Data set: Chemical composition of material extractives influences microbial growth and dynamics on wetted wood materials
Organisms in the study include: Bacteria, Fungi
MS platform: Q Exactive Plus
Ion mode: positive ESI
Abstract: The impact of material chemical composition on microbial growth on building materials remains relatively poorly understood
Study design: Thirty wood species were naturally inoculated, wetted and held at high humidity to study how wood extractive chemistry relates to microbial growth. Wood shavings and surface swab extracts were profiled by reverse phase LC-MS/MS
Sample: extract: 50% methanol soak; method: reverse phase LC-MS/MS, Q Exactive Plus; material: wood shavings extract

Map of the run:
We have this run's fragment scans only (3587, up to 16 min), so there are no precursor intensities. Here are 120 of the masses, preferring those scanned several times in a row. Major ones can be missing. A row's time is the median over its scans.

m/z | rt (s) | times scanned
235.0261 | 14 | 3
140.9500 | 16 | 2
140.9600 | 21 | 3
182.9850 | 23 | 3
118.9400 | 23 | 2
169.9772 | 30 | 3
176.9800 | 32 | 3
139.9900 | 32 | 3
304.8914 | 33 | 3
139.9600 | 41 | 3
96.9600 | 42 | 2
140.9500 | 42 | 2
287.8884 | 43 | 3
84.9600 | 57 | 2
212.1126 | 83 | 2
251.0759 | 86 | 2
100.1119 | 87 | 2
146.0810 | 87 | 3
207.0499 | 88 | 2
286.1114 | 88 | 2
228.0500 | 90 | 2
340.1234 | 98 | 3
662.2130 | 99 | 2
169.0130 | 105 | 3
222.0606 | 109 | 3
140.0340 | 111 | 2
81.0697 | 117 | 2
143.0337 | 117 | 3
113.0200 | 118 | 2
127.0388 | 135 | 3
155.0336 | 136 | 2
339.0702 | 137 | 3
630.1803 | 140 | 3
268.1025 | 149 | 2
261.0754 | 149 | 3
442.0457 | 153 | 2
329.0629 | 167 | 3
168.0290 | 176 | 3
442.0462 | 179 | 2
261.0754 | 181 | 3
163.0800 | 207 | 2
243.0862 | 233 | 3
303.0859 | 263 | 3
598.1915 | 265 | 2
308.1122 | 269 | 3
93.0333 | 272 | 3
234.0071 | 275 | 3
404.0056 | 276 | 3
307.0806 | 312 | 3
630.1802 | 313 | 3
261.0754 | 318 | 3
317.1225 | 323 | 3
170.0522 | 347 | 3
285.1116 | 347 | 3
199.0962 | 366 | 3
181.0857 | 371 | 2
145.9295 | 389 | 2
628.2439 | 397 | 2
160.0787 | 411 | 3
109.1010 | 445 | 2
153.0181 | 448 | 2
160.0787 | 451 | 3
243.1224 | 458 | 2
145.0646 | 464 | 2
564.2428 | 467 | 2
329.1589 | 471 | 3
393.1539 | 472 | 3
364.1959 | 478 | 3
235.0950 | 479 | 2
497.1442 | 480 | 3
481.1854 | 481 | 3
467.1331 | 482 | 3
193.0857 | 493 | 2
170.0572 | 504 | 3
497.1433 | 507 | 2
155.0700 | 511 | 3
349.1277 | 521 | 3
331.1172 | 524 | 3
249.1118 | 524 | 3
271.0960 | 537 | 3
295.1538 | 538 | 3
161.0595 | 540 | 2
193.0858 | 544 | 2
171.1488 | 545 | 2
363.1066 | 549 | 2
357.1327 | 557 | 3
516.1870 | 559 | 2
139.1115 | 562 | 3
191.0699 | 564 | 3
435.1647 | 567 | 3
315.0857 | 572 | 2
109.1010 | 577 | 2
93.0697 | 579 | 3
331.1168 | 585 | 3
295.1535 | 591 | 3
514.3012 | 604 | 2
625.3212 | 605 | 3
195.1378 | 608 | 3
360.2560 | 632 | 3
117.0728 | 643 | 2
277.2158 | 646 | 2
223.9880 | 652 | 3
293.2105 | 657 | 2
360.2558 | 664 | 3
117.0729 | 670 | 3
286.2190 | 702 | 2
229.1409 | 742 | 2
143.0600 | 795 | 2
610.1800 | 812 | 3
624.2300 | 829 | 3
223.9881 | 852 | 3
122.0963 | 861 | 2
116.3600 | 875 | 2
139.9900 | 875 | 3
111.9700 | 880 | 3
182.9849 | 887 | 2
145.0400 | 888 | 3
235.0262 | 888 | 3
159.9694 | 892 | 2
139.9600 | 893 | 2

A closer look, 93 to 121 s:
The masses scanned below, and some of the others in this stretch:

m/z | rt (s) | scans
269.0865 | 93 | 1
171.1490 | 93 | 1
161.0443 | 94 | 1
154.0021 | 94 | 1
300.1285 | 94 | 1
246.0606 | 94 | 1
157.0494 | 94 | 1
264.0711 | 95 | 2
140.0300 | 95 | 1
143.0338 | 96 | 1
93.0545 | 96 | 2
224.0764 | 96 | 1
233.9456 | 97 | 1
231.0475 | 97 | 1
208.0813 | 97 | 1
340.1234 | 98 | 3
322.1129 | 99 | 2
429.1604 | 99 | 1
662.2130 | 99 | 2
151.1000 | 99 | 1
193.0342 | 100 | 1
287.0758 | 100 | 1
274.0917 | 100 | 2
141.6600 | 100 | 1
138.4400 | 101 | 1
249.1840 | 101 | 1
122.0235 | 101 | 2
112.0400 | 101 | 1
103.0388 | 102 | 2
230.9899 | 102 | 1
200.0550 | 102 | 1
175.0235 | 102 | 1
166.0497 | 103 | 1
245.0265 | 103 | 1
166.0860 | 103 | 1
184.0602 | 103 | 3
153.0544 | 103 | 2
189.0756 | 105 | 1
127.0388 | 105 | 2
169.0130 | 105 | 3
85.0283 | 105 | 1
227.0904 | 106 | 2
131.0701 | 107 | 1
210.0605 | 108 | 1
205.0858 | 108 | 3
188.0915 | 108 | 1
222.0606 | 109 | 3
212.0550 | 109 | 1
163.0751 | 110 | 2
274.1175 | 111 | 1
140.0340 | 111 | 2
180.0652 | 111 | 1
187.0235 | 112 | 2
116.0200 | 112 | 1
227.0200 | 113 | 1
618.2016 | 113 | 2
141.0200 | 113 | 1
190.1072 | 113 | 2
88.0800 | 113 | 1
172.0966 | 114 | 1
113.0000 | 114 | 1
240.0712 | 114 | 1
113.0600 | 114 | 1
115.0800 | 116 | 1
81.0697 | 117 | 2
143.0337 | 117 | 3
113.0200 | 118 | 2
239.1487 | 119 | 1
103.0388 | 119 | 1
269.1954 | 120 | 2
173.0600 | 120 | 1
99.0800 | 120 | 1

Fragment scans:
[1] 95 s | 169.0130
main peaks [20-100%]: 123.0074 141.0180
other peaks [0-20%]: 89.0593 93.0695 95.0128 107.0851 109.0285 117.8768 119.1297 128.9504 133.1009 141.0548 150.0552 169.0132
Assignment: Ion formula C7H5O5+; adduct and structure open. Possibly formed in the source. (p = 0.97).
Peaks:
m/z 95.0128 C5H3O2+ loss of C2H2O3
m/z 141.0180 C6H5O4+ loss of CO
m/z 169.0132 C7H5O5+ precursor

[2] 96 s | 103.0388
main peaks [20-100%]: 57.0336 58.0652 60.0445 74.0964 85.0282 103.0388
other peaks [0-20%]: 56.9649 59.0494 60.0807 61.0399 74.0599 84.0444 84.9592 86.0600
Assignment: Likely formula C4H6O3 ([M+H]+, ion C4H7O3+). (p = 0.99).
Peaks:
m/z 57.0336 C3H5O+ loss of CH2O2
m/z 59.0494 C3H7O+ loss of CO2
m/z 85.0282 C4H5O2+ loss of H2O
m/z 103.0388 C4H7O3+ precursor
Structure candidates for C4H6O3 [M+H]+, most likely first:
Acetoacetic acid, CC(=O)CC(=O)O, p=0.29
T-HCA, O=C(O)C=CCO, p=0.08
none of these, p=0.63

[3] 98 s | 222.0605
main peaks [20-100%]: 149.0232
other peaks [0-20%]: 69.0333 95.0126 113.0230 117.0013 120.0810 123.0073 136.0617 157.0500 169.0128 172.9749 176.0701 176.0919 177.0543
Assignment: Best ion formula, uncertain: C7H12NO7+. This ion alone may not settle the call.

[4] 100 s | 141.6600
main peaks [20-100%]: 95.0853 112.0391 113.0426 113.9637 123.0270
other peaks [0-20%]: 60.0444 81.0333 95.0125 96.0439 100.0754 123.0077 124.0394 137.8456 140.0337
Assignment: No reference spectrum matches. No formula scored well.

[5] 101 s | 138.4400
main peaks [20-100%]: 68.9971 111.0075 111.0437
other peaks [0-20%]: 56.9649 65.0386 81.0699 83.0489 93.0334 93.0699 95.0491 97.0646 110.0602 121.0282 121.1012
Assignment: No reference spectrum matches. No formula scored well.

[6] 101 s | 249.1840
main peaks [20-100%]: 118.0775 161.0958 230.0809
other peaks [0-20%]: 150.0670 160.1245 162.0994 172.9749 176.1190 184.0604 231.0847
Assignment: Ion formula C16H25O2+; adduct and structure open. Possibly formed in the source. (p = 0.98).
Peaks:
m/z 118.0775 C9H10+•
m/z 150.0670 C9H10O2+•
m/z 161.0958 C11H13O+ loss of C5H12O

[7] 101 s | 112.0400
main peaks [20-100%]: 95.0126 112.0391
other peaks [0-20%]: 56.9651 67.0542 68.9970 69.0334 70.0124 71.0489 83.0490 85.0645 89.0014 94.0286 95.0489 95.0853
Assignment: Ion formula C5H6NO2+; adduct and structure open. (p = 0.90).
Peaks:
m/z 68.9970 C3HO2+ loss of C2H5N
m/z 69.0334 C4H5O+ loss of HNCO
m/z 94.0286 C5H4NO+ loss of H2O
m/z 95.0126 C5H3O2+ loss of NH3
m/z 112.0391 C5H6NO2+ precursor

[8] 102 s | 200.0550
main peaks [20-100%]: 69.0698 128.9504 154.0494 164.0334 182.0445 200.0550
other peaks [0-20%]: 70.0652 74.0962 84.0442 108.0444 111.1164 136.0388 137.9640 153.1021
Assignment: Ion formula C8H10NO5+; adduct and structure open. (p = 0.99).
Peaks:
m/z 69.0698 C5H9+
m/z 70.0652 C4H8N+
m/z 84.0442 C4H6NO+
m/z 108.0444 C6H6NO+ loss of C2H4O4
m/z 136.0388 C7H6NO2+ loss of CH2O2 + H2O
m/z 154.0494 C7H8NO3+ loss of CH2O2
m/z 164.0334 C8H6NO3+ loss of 2 H2O
m/z 182.0445 C8H8NO4+ loss of H2O
m/z 200.0550 C8H10NO5+ precursor

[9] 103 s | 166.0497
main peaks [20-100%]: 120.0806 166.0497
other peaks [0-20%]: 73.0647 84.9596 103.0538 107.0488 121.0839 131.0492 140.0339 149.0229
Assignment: Best ion formula, uncertain: C8H8NO3+. This ion alone may not settle the call. Much of the strong signal is not assigned to this ion.

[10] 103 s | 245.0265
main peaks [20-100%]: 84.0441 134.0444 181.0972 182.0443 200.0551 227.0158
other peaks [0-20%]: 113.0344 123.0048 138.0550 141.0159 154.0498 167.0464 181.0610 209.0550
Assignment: Best ion formula, uncertain: C7H10NaO8+. This ion alone may not settle the call. Much of the strong signal is not assigned to this ion.

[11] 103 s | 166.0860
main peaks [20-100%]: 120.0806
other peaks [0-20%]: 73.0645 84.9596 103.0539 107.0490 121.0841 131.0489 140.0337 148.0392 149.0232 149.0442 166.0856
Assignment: Ion formula C9H12NO2+; adduct and structure open. (p = 1.00).
Peaks:
m/z 107.0490 C7H7O+ loss of C2H5NO
m/z 120.0806 C8H10N+ loss of CH2O2
m/z 166.0856 C9H12NO2+ precursor

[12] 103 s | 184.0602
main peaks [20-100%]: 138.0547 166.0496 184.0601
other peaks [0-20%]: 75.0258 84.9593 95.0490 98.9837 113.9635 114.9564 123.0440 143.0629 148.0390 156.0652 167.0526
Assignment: Likely formula C8H9NO4 ([M+H]+, ion C8H10NO4+). (p = 0.98).
Peaks:
m/z 95.0490 C6H7O+ loss of C2H3NO3
m/z 123.0440 C7H7O2+ loss of CH3NO2
m/z 138.0547 C7H8NO2+ loss of CH2O2
m/z 148.0390 C8H6NO2+ loss of 2 H2O
m/z 156.0652 C7H10NO3+ loss of CO
m/z 166.0496 C8H8NO3+ loss of H2O
m/z 184.0601 C8H10NO4+ precursor

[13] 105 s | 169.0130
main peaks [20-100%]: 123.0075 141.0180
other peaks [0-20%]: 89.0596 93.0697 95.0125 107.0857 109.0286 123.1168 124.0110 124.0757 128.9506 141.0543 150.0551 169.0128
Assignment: Ion formula C7H5O5+; adduct and structure open. This ion alone may not settle the call. (p = 0.98).
Peaks:
m/z 95.0125 C5H3O2+ loss of C2H2O3
m/z 141.0180 C6H5O4+ loss of CO
m/z 169.0128 C7H5O5+ precursor

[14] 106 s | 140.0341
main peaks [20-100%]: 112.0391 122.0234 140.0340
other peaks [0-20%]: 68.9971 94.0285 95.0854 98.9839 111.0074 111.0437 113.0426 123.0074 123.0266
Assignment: Ion formula C6H6NO3+; adduct and structure open. (p = 1.00).
Peaks:
m/z 68.9971 C3HO2+ loss of C3H5NO
m/z 94.0285 C5H4NO+ loss of CH2O2
m/z 112.0391 C5H6NO2+ loss of CO
m/z 122.0234 C6H4NO2+ loss of H2O
m/z 140.0340 C6H6NO3+ precursor

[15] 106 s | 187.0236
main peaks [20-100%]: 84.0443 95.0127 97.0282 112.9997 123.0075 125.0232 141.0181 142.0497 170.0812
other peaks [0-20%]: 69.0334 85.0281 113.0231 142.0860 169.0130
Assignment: Likely formula C7H6O6 ([M+H]+, ion C7H7O6+). (p = 0.85).
Peaks:
m/z 69.0334 C4H5O+
m/z 85.0281 C4H5O2+
m/z 95.0127 C5H3O2+ loss of C2H4O4
m/z 97.0282 C5H5O2+ loss of C2H2O4
m/z 113.0231 C5H5O3+ loss of C2H2O3
m/z 125.0232 C6H5O3+ loss of CH2O3
m/z 141.0181 C6H5O4+ loss of CH2O2
m/z 169.0130 C7H5O5+ loss of H2O
Structure candidates for C7H6O6 [M+H]+, most likely first:
4-carboxy-2-hydroxy-cis,cis-muconate 6-semialdehyde, O=CC=C(C=C(O)C(=O)O)C(=O)O, p=0.10
none of these, p=0.90

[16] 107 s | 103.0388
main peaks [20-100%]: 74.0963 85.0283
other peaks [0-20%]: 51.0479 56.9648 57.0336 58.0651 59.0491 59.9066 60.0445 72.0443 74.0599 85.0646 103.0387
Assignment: Likely formula C4H6O3 ([M+H]+, ion C4H7O3+). (p = 0.96).
Peaks:
m/z 57.0336 C3H5O+ loss of CH2O2
m/z 59.0491 C3H7O+ loss of CO2
m/z 85.0283 C4H5O2+ loss of H2O
m/z 103.0387 C4H7O3+ precursor
Structure candidates for C4H6O3 [M+H]+, most likely first:
Acetoacetic acid, CC(=O)CC(=O)O, p=0.29
T-HCA, O=C(O)C=CCO, p=0.08
none of these, p=0.63

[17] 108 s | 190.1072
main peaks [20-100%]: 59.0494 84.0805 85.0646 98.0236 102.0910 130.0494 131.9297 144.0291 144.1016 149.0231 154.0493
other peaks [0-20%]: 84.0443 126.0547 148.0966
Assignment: Ion formula C8H16NO4+; adduct and structure open. (p = 1.00).
Peaks:
m/z 59.0494 C3H7O+
m/z 84.0443 C4H6NO+
m/z 84.0805 C5H10N+
m/z 85.0646 C5H9O+
m/z 98.0236 C4H4NO2+
m/z 102.0910 C5H12NO+ loss of C3H4O3
m/z 126.0547 C6H8NO2+
m/z 130.0494 C5H8NO3+ loss of C3H8O
m/z 144.1016 C7H14NO2+ loss of CH2O2
m/z 148.0966 C6H14NO3+ loss of C2H2O

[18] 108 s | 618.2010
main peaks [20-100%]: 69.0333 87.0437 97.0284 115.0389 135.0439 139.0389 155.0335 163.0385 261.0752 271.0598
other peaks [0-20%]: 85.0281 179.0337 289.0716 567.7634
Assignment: Likely formula C26H32O16 ([M+NH4]+, ion C26H36NO16+). (p = 0.98).
Peaks:
m/z 69.0333 C4H5O+
m/z 85.0281 C4H5O2+
m/z 87.0437 C4H7O2+
m/z 97.0284 C5H5O2+
m/z 115.0389 C5H7O3+
m/z 135.0439 C8H7O2+
m/z 139.0389 C7H7O3+
m/z 155.0335 C7H7O4+
m/z 163.0385 C9H7O3+
m/z 179.0337 C9H7O4+
m/z 261.0752 C14H13O5+
m/z 271.0598 C15H11O5+
Structure candidates for C26H32O16 [M+NH4]+, most likely first:
OCC1OC(OC2COC(OC3C(O)c4c(O)cc(O)cc4OC3c3ccc(O)c(O)c3)C(O)C2O)C(O)C(O)C1O, p=0.10
none of these, p=0.90

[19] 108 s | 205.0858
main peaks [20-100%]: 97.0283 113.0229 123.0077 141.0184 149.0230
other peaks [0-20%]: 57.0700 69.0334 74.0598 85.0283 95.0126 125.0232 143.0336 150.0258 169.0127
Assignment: Ion formula C12H13O3+; adduct and structure open. (p = 0.95).
Peaks:
m/z 57.0700 C4H9+
m/z 85.0283 C4H5O2+
m/z 95.0126 C5H3O2+
m/z 97.0283 C5H5O2+
m/z 113.0229 C5H5O3+ loss of C7H8
m/z 125.0232 C6H5O3+ loss of C6H8
m/z 149.0230 C8H5O3+ loss of C4H8

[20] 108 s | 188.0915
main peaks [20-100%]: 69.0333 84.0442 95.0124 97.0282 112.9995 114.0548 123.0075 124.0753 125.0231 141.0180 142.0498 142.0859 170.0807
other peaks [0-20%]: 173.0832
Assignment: Likely formula C8H13NO4 ([M+H]+, ion C8H14NO4+). (p = 0.84).
Peaks:
m/z 69.0333 C4H5O+
m/z 84.0442 C4H6NO+
m/z 95.0124 C5H3O2+
m/z 97.0282 C5H5O2+ loss of C3H9NO2
m/z 114.0548 C5H8NO2+ loss of C3H6O2
m/z 124.0753 C7H10NO+ loss of CH2O2 + H2O
m/z 125.0231 C6H5O3+
m/z 142.0498 C6H8NO3+ loss of C2H6O
m/z 142.0859 C7H12NO2+ loss of CH2O2
m/z 170.0807 C8H12NO3+ loss of H2O

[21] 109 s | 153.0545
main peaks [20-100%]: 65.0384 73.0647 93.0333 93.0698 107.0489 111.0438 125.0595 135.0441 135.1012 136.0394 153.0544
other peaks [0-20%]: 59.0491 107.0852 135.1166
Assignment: Ion formula C8H9O3+; adduct and structure open. (p = 1.00).
Peaks:
m/z 65.0384 C5H5+ loss of C3H4O3
m/z 93.0333 C6H5O+ loss of C2H4O2
m/z 107.0489 C7H7O+ loss of CH2O2
m/z 111.0438 C6H7O2+ loss of C2H2O
m/z 125.0595 C7H9O2+ loss of CO
m/z 135.0441 C8H7O2+ loss of H2O
m/z 153.0544 C8H9O3+ precursor

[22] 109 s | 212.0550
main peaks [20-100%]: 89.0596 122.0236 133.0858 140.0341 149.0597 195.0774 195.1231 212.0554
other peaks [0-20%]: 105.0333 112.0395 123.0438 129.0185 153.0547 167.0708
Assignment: Best ion formula, uncertain: C9H10NO5+.

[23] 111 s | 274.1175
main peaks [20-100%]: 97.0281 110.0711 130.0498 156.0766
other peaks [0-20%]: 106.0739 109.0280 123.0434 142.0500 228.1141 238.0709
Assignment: Likely formula C14H15N3O3 ([M+H]+, ion C14H16N3O3+). (p = 0.94). Likely class: Carboxylic acids and derivatives.
Peaks:
m/z 97.0281 C5H5O2+
m/z 109.0280 C6H5O2+
m/z 110.0711 C5H8N3+
m/z 123.0434 C7H7O2+
m/z 130.0498 C5H8NO3+
m/z 142.0500 C6H8NO3+
m/z 156.0766 C6H10N3O2+

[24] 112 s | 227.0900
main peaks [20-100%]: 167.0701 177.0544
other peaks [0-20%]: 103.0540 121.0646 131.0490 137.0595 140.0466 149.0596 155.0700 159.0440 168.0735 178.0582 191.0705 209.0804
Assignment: Likely formula C11H14O5 ([M+H]+, ion C11H15O5+). (p = 0.99).
Peaks:
m/z 121.0646 C8H9O+
m/z 131.0490 C9H7O+
m/z 137.0595 C8H9O2+ loss of C3H6O3
m/z 149.0596 C9H9O2+ loss of C2H6O3
m/z 159.0440 C10H7O2+
m/z 167.0701 C9H11O3+ loss of C2H4O2
m/z 177.0544 C10H9O3+
m/z 209.0804 C11H13O4+ loss of H2O

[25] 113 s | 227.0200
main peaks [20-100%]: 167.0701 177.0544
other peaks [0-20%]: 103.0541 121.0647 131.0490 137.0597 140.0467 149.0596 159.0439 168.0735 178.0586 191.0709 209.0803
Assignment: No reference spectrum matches. No formula scored well.

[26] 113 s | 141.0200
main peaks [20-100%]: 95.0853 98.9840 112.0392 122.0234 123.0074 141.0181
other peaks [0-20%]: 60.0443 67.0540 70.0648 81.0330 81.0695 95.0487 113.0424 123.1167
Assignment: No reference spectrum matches. No formula scored well.

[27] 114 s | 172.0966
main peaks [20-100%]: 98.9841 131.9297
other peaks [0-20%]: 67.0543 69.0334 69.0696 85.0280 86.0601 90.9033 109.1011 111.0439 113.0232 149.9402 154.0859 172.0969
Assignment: Likely formula C8H13NO3 ([M+H]+, ion C8H14NO3+). Much of the strong signal is not assigned to this ion.

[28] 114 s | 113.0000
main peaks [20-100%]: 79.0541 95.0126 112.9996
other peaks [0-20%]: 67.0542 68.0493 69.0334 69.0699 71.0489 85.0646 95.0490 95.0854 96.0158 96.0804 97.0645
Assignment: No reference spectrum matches. No formula scored well.

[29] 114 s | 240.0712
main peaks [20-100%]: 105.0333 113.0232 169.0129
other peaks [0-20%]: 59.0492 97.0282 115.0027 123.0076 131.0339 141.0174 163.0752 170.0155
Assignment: Likely formula C7H10O8 ([M+NH4]+, ion C7H14NO8+). (p = 0.92).
Peaks:
m/z 59.0492 C3H7O+
m/z 97.0282 C5H5O2+
m/z 113.0232 C5H5O3+
m/z 115.0027 C4H3O4+
m/z 131.0339 C5H7O4+
m/z 141.0174 C6H5O4+
m/z 169.0129 C7H5O5+
Structure candidates for C7H10O8 [M+NH4]+, most likely first:
3,4,5-trihydroxyoxane-2,6-dicarboxylic acid, O=C(O)C1OC(C(=O)O)C(O)C(O)C1O, p=0.11
3-Deoxy-lyxo-heptulosaric acid, O=C(O)C1OC(O)(C(=O)O)CC(O)C1O, p=0.04
O=C(O)C1OC(O)C(O)C(O)C1C(=O)O (in silico), p=0.03
2,3,4-trihydroxy-6-oxoheptanedioic acid, O=C(O)C(=O)CC(O)C(O)C(O)C(=O)O, p=0.03
none of these, p=0.79

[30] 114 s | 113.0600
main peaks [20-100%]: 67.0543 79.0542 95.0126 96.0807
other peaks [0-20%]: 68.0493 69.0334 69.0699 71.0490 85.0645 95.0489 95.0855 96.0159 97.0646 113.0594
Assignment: Ion formula C6H9O2+; adduct and structure open.

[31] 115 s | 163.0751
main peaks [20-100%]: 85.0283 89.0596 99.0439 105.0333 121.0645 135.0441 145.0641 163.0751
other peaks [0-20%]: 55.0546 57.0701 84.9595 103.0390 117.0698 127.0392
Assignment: Ion formula C10H11O2+; adduct and structure open. Possibly formed in the source. (p = 1.00).
Peaks:
m/z 55.0546 C4H7+
m/z 85.0283 C4H5O2+ loss of C6H6
m/z 99.0439 C5H7O2+ loss of C5H4
m/z 105.0333 C7H5O+ loss of C3H6O
m/z 117.0698 C9H9+ loss of CH2O2
m/z 121.0645 C8H9O+ loss of C2H2O
m/z 135.0441 C8H7O2+ loss of C2H4
m/z 145.0641 C10H9O+ loss of H2O
m/z 163.0751 C10H11O2+ precursor

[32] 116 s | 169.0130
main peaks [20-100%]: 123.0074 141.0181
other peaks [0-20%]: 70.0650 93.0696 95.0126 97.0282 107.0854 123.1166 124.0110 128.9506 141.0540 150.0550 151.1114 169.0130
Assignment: Ion formula C7H5O5+; adduct and structure open. This ion alone may not settle the call. (p = 0.98).
Peaks:
m/z 95.0126 C5H3O2+ loss of C2H2O3
m/z 97.0282 C5H5O2+ loss of C2O3
m/z 141.0181 C6H5O4+ loss of CO
m/z 169.0130 C7H5O5+ precursor

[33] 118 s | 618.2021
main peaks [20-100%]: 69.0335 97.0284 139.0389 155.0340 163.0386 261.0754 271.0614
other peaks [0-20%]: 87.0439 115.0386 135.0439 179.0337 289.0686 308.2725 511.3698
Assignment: Ion formula C26H36NO16+; adduct and structure open. (p = 1.00).
Peaks:
m/z 69.0335 C4H5O+
m/z 87.0439 C4H7O2+
m/z 97.0284 C5H5O2+
m/z 115.0386 C5H7O3+
m/z 135.0439 C8H7O2+
m/z 139.0389 C7H7O3+
m/z 155.0340 C7H7O4+
m/z 163.0386 C9H7O3+
m/z 179.0337 C9H7O4+
m/z 261.0754 C14H13O5+

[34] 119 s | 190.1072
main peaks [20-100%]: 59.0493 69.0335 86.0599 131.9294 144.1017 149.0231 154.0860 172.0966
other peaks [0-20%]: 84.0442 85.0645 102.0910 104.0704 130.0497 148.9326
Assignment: Ion formula C8H16NO4+; adduct and structure open. (p = 1.00).
Peaks:
m/z 59.0493 C3H7O+
m/z 69.0335 C4H5O+
m/z 84.0442 C4H6NO+
m/z 85.0645 C5H9O+
m/z 86.0599 C4H8NO+
m/z 102.0910 C5H12NO+ loss of C3H4O3
m/z 104.0704 C4H10NO2+ loss of C4H6O2
m/z 130.0497 C5H8NO3+ loss of C3H8O
m/z 144.1017 C7H14NO2+ loss of CH2O2
m/z 154.0860 C8H12NO2+ loss of 2 H2O
m/z 172.0966 C8H14NO3+ loss of H2O

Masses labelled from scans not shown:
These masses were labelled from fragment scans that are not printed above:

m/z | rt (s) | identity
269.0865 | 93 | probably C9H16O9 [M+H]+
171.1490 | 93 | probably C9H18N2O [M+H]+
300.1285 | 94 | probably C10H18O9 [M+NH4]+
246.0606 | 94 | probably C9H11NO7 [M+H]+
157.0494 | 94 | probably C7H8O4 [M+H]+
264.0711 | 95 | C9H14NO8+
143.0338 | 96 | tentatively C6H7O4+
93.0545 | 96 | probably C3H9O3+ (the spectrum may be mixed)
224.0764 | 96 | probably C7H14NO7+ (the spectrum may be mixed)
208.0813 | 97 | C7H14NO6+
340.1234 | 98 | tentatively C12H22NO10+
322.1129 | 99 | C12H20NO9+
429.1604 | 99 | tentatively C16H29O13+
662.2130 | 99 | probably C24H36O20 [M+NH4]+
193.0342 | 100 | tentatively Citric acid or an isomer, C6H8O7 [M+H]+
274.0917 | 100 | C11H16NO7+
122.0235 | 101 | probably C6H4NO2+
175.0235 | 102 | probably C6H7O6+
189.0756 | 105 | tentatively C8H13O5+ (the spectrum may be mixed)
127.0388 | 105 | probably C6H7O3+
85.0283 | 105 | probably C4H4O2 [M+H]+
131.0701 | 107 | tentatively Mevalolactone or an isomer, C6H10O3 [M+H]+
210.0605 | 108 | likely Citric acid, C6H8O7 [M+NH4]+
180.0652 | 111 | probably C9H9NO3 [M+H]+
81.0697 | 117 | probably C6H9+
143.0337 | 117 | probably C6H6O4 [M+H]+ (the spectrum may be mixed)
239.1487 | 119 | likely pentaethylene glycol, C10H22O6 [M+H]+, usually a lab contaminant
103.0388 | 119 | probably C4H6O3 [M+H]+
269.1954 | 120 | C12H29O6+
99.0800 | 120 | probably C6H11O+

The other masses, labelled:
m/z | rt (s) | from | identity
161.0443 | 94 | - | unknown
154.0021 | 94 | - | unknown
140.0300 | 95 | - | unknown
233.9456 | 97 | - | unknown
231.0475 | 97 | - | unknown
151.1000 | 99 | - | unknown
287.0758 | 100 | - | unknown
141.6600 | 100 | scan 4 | unknown
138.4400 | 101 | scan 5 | unknown
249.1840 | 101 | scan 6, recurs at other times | C16H25O2+ (perhaps background, or a peak's tail)
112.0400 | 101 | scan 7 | C5H6NO2+
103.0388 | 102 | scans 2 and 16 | probably C4H6O3 [M+H]+
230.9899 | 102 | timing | probably [M+K]+ of the molecule that gives 193.0342 (tentatively Citric acid or an isomer)
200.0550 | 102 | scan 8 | C8H10NO5+
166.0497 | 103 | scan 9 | tentatively C8H8NO3+ (the spectrum may be mixed)
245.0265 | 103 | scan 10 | tentatively C7H10NaO8+ (the spectrum may be mixed)
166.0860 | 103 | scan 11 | C9H12NO2+
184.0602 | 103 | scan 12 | probably C8H9NO4 [M+H]+
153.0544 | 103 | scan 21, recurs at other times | C8H9O3+ (perhaps background, or a peak's tail)
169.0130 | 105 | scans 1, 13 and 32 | probably C7H5O5+
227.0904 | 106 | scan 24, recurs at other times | probably C11H14O5 [M+H]+ (perhaps background, or a peak's tail)
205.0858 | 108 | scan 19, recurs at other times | C12H13O3+ (perhaps background, or a peak's tail)
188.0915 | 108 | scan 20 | probably C8H13NO4 [M+H]+
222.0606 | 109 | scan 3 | tentatively C7H12NO7+
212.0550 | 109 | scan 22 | tentatively C9H10NO5+
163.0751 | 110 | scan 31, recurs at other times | C10H11O2+ (perhaps background, or a peak's tail)
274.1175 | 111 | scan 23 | probably C14H15N3O3 [M+H]+
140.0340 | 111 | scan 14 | C6H6NO3+
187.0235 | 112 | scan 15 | probably C7H6O6 [M+H]+
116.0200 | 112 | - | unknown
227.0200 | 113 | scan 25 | unknown
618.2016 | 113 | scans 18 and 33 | probably C26H32O16 [M+NH4]+
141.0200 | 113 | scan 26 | unknown
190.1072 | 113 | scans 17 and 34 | C8H16NO4+
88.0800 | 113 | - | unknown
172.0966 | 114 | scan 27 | probably C8H13NO3 [M+H]+ (the spectrum may be mixed)
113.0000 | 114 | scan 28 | unknown
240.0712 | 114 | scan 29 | probably C7H10O8 [M+NH4]+
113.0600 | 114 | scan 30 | probably C6H9O2+
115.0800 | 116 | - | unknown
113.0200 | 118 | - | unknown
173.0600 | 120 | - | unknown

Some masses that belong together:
- At 100 s, 2 masses probably come from one molecule, tentatively Citric acid or an isomer (C6H8O7): 193.0342 [M+H]+ and 230.9899 [M+K]+.